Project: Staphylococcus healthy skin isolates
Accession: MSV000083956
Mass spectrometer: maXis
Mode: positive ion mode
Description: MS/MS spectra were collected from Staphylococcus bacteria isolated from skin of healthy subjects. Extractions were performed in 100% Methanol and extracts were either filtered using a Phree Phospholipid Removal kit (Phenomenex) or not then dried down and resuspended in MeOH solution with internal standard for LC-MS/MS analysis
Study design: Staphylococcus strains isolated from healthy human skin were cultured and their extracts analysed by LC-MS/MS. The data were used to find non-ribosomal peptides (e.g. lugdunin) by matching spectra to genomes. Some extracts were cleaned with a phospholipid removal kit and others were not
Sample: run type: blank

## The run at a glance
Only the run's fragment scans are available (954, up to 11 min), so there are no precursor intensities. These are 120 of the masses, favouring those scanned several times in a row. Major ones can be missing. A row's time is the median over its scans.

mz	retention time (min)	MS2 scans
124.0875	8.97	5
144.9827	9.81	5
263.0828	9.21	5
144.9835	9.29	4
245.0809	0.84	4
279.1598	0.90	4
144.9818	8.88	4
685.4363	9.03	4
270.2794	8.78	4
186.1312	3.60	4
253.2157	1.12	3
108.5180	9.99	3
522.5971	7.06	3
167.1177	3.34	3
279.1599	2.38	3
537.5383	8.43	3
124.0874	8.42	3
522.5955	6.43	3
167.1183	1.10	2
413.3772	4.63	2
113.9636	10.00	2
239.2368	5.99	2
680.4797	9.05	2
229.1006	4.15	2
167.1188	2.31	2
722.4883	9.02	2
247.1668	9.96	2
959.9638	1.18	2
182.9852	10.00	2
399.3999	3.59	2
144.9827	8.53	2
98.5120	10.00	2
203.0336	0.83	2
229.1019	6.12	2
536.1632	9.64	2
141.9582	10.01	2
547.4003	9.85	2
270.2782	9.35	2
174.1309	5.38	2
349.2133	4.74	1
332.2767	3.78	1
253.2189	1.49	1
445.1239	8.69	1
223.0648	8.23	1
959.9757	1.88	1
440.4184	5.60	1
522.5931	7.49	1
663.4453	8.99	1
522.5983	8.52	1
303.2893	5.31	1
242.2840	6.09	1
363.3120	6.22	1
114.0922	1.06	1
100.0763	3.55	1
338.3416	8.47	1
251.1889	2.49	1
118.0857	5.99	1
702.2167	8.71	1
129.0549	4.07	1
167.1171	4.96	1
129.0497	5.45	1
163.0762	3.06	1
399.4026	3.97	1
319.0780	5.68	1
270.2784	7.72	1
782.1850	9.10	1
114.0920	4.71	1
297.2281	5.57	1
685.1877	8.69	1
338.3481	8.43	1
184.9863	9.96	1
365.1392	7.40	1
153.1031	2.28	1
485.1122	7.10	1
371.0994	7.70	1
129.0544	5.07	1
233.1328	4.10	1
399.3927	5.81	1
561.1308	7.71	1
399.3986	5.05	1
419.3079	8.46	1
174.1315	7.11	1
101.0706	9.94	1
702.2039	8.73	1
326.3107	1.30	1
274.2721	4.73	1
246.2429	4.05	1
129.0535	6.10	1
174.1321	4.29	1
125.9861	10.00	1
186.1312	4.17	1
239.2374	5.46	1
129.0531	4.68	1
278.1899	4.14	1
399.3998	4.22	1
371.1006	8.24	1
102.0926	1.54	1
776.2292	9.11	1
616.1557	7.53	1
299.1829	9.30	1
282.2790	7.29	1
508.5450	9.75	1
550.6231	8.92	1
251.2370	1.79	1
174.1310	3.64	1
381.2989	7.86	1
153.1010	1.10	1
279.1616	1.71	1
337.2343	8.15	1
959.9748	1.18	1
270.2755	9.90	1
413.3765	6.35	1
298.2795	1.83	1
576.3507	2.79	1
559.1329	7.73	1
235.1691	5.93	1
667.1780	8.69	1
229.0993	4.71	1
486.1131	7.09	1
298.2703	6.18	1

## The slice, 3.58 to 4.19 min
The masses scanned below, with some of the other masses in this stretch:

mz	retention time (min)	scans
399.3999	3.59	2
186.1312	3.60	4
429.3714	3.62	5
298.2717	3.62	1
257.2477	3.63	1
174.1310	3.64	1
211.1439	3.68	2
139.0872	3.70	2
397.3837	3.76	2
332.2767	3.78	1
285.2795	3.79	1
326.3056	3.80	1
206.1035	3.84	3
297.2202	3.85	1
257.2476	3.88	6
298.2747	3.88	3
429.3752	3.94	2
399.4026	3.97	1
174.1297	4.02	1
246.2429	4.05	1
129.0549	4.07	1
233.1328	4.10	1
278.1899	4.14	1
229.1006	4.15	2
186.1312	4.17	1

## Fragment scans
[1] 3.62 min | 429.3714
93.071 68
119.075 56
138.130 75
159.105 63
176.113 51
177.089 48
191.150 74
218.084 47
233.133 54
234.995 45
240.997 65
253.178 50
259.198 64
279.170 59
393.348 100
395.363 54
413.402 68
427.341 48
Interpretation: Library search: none. Formula: undetermined. Losses from the precursor: 2 H2O to 393.348. Fragments with one fitting formula: 93.071 C7H9+.

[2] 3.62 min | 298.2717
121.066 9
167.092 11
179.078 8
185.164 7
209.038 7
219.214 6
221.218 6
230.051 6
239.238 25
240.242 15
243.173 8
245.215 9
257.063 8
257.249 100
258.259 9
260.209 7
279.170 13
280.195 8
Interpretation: Best ion formula, uncertain: C18H36NO2+. (p = 0.85).
Peak formulas, by exact mass:
- 121.066: C8H9O+
- 239.238: C16H31O+
- 257.249: C16H33O2+

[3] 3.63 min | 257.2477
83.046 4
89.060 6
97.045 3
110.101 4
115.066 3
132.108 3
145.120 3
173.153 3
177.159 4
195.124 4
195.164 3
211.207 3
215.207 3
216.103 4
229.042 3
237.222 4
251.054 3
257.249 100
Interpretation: Best ion formula, uncertain: C16H33O2+.

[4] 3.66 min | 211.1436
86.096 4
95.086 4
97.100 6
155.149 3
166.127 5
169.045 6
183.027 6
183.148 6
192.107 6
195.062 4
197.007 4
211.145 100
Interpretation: Best ion formula, uncertain: C11H19N2O2+.

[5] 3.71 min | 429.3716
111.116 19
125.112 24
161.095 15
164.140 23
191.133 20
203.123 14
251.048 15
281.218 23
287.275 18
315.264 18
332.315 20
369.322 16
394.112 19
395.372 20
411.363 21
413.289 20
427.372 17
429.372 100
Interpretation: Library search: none. Formula: undetermined. Losses from the precursor: H2O to 411.363. Fragments with one fitting formula: 111.116 C8H15+.

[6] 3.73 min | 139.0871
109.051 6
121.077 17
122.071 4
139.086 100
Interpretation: Ion C7H11N2O+, likely [M+H]+ of C7H10N2O; structure open. (p = 0.85).
Peak formulas, by exact mass:
- 121.077: C7H9N2+
- 139.086: precursor
Chance of each structure for C7H10N2O [M+H]+:
- (5-cyclopropyl-1H-imidazol-2-yl)methanol, OCc1ncc(C2CC2)[nH]1 0.09
- 6-methyl-6,7-dihydro-5H-pyrrolo[1,2-a]imidazol-7-ol, CC1Cn2ccnc2C1O 0.04
- (2-cyclopropyl-1H-imidazol-5-yl)methanol, OCc1cnc(C2CC2)[nH]1 0.04
- something else 0.83

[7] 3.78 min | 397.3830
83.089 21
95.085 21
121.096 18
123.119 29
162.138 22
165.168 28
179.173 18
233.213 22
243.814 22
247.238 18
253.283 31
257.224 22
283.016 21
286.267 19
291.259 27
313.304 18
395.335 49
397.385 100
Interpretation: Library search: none. Formula: undetermined. Fragments with one fitting formula: 121.096 C4H13N2O2+.

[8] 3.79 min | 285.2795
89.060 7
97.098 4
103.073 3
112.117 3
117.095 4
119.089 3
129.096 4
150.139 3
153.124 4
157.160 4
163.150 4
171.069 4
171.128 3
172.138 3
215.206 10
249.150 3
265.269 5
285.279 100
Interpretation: Best ion formula, uncertain: C18H37O2+. A better scan would help confirm this.

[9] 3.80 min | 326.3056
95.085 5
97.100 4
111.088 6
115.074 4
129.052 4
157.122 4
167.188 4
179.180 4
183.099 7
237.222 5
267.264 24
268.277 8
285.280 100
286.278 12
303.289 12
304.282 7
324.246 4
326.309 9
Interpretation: Best ion formula, uncertain: C20H40NO2+. (p = 0.85).
Peak formulas, by exact mass:
- 95.085: C7H11+
- 97.100: C7H13+
- 179.180: C13H23+
- 237.222: C16H29O+
- 285.280: C18H37O2+

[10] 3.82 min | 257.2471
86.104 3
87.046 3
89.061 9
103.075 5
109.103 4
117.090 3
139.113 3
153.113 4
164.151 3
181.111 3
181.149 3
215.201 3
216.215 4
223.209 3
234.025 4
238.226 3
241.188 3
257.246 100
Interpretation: Best ion formula, uncertain: C16H33O2+.

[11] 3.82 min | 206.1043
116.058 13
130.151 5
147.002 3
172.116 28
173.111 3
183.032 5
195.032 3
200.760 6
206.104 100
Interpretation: Composition C9H20NS2+; not identified further. A better scan would help confirm this.

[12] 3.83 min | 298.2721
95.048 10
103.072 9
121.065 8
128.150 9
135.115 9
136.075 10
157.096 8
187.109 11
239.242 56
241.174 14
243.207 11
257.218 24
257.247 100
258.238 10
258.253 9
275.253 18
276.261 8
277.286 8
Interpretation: Best ion formula, uncertain: C18H36NO2+.

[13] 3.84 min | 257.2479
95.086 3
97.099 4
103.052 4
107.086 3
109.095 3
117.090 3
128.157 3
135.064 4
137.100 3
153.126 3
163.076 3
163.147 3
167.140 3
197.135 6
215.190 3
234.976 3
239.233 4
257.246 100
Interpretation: Best ion formula, uncertain: C16H33O2+. A better scan would help confirm this.

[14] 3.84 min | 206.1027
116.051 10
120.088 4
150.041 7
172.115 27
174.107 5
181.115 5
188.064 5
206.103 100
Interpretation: Ion C9H20NS2+, likely [M+H]+ of C9H19NS2; structure open. (p = 0.95).
Peak formulas, by exact mass:
- 116.051: C5H10NS+
- 150.041: C5H12NS2+
- 172.115: C9H18NS+
- 206.103: precursor
Chance of each structure for C9H19NS2 [M+H]+:
- dibutyldithiocarbamic acid, CCCCN(CCCC)C(=S)S 0.33
- bis(2-methylpropyl)carbamodithioic acid, CC(C)CN(CC(C)C)C(=S)S 0.24
- something else 0.43

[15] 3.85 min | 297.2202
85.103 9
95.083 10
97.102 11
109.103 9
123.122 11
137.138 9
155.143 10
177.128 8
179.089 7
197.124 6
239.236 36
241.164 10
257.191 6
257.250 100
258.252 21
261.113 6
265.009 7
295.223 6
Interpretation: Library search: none. Formula: undetermined. Fragments with one fitting formula: 97.102 C7H13+, 85.103 C6H13+.

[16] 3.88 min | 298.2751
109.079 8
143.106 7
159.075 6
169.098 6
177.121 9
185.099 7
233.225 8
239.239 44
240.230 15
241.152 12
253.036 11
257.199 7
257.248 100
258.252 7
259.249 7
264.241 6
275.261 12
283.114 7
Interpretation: Best ion formula, uncertain: C18H36NO2+. (p = 0.85).
Peak formulas, by exact mass:
- 143.106: C8H15O2+
- 233.225: C17H29+
- 239.239: C16H31O+
- 240.230: C15H30NO+
- 257.248: C16H33O2+

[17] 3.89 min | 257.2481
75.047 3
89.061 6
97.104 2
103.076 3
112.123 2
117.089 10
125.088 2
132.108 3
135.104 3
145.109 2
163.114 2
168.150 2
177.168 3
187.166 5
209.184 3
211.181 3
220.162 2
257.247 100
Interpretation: Best ion formula, uncertain: C16H33O2+. A better scan would help confirm this.

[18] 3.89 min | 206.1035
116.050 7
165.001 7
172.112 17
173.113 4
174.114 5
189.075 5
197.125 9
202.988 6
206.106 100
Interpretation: Best ion formula, uncertain: C9H20NS2+.

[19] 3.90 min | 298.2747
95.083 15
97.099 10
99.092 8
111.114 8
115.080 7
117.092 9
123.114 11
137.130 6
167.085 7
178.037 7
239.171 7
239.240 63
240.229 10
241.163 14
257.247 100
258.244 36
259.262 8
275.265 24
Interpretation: Best ion formula, uncertain: C18H36NO2+. (p = 0.85).
Peak formulas, by exact mass:
- 97.099: C7H13+
- 117.092: C6H13O2+
- 240.229: C15H30NO+
- 257.247: C16H33O2+
- 258.244: C15H32NO2+
- 259.262: C16H35O2+

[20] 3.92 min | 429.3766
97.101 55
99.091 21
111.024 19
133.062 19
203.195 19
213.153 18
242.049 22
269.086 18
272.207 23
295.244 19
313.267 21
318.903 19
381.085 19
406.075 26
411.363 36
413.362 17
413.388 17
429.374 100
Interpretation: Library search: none. Formula: undetermined. Losses from the precursor: H2O to 411.363. Fragments with one fitting formula: 99.091 C5H11N2+, 97.101 C7H13+.

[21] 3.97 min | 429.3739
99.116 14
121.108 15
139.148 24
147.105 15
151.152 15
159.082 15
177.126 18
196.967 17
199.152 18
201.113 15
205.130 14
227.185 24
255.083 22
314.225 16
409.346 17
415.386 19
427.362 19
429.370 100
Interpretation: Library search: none. Formula: undetermined. Fragments with one fitting formula: 139.148 C10H19+, 99.116 C7H15+.

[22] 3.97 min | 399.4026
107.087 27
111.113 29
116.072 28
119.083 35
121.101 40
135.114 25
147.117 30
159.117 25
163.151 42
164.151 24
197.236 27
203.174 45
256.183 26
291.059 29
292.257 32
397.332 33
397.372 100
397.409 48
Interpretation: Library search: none. Formula: undetermined. Fragments with one fitting formula: 107.087 C8H11+.

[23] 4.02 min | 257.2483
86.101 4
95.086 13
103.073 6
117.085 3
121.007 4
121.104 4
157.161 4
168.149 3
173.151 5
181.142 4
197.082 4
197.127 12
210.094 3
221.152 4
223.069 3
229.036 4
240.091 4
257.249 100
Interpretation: Best ion formula, uncertain: C16H33O2+. A better scan would help confirm this.

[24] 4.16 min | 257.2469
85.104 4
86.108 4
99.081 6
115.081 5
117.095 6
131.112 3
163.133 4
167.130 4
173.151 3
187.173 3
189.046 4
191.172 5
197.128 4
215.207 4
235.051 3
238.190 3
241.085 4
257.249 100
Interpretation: Best ion formula, uncertain: C16H33O2+. A better scan would help confirm this.

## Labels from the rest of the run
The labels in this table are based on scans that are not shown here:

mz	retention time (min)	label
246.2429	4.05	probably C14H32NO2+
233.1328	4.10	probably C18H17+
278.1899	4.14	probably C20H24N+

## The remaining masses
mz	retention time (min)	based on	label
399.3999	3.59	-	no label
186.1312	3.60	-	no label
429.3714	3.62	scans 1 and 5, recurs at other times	no label (perhaps background, or a peak's tail)
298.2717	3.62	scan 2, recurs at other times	tentatively C18H36NO2+ (perhaps background, or a peak's tail)
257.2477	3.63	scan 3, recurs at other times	tentatively C16H33O2+ (perhaps background, or a peak's tail)
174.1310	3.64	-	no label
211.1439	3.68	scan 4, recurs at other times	tentatively C11H19N2O2+ (perhaps background, or a peak's tail)
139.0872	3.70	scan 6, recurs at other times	probably C7H10N2O [M+H]+ (perhaps background, or a peak's tail)
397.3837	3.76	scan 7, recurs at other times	no label (perhaps background, or a peak's tail)
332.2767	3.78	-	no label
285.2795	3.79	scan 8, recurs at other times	tentatively C18H37O2+ (perhaps background, or a peak's tail)
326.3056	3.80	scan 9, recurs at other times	tentatively C20H40NO2+ (perhaps background, or a peak's tail)
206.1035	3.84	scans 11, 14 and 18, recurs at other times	probably C9H19NS2 [M+H]+ (perhaps background, or a peak's tail)
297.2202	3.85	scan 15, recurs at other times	no label (perhaps background, or a peak's tail)
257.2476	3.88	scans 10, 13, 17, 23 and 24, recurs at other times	tentatively C16H33O2+ (perhaps background, or a peak's tail)
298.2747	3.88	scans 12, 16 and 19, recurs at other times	tentatively C18H36NO2+ (perhaps background, or a peak's tail)
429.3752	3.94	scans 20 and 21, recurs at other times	no label (perhaps background, or a peak's tail)
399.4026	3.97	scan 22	no label
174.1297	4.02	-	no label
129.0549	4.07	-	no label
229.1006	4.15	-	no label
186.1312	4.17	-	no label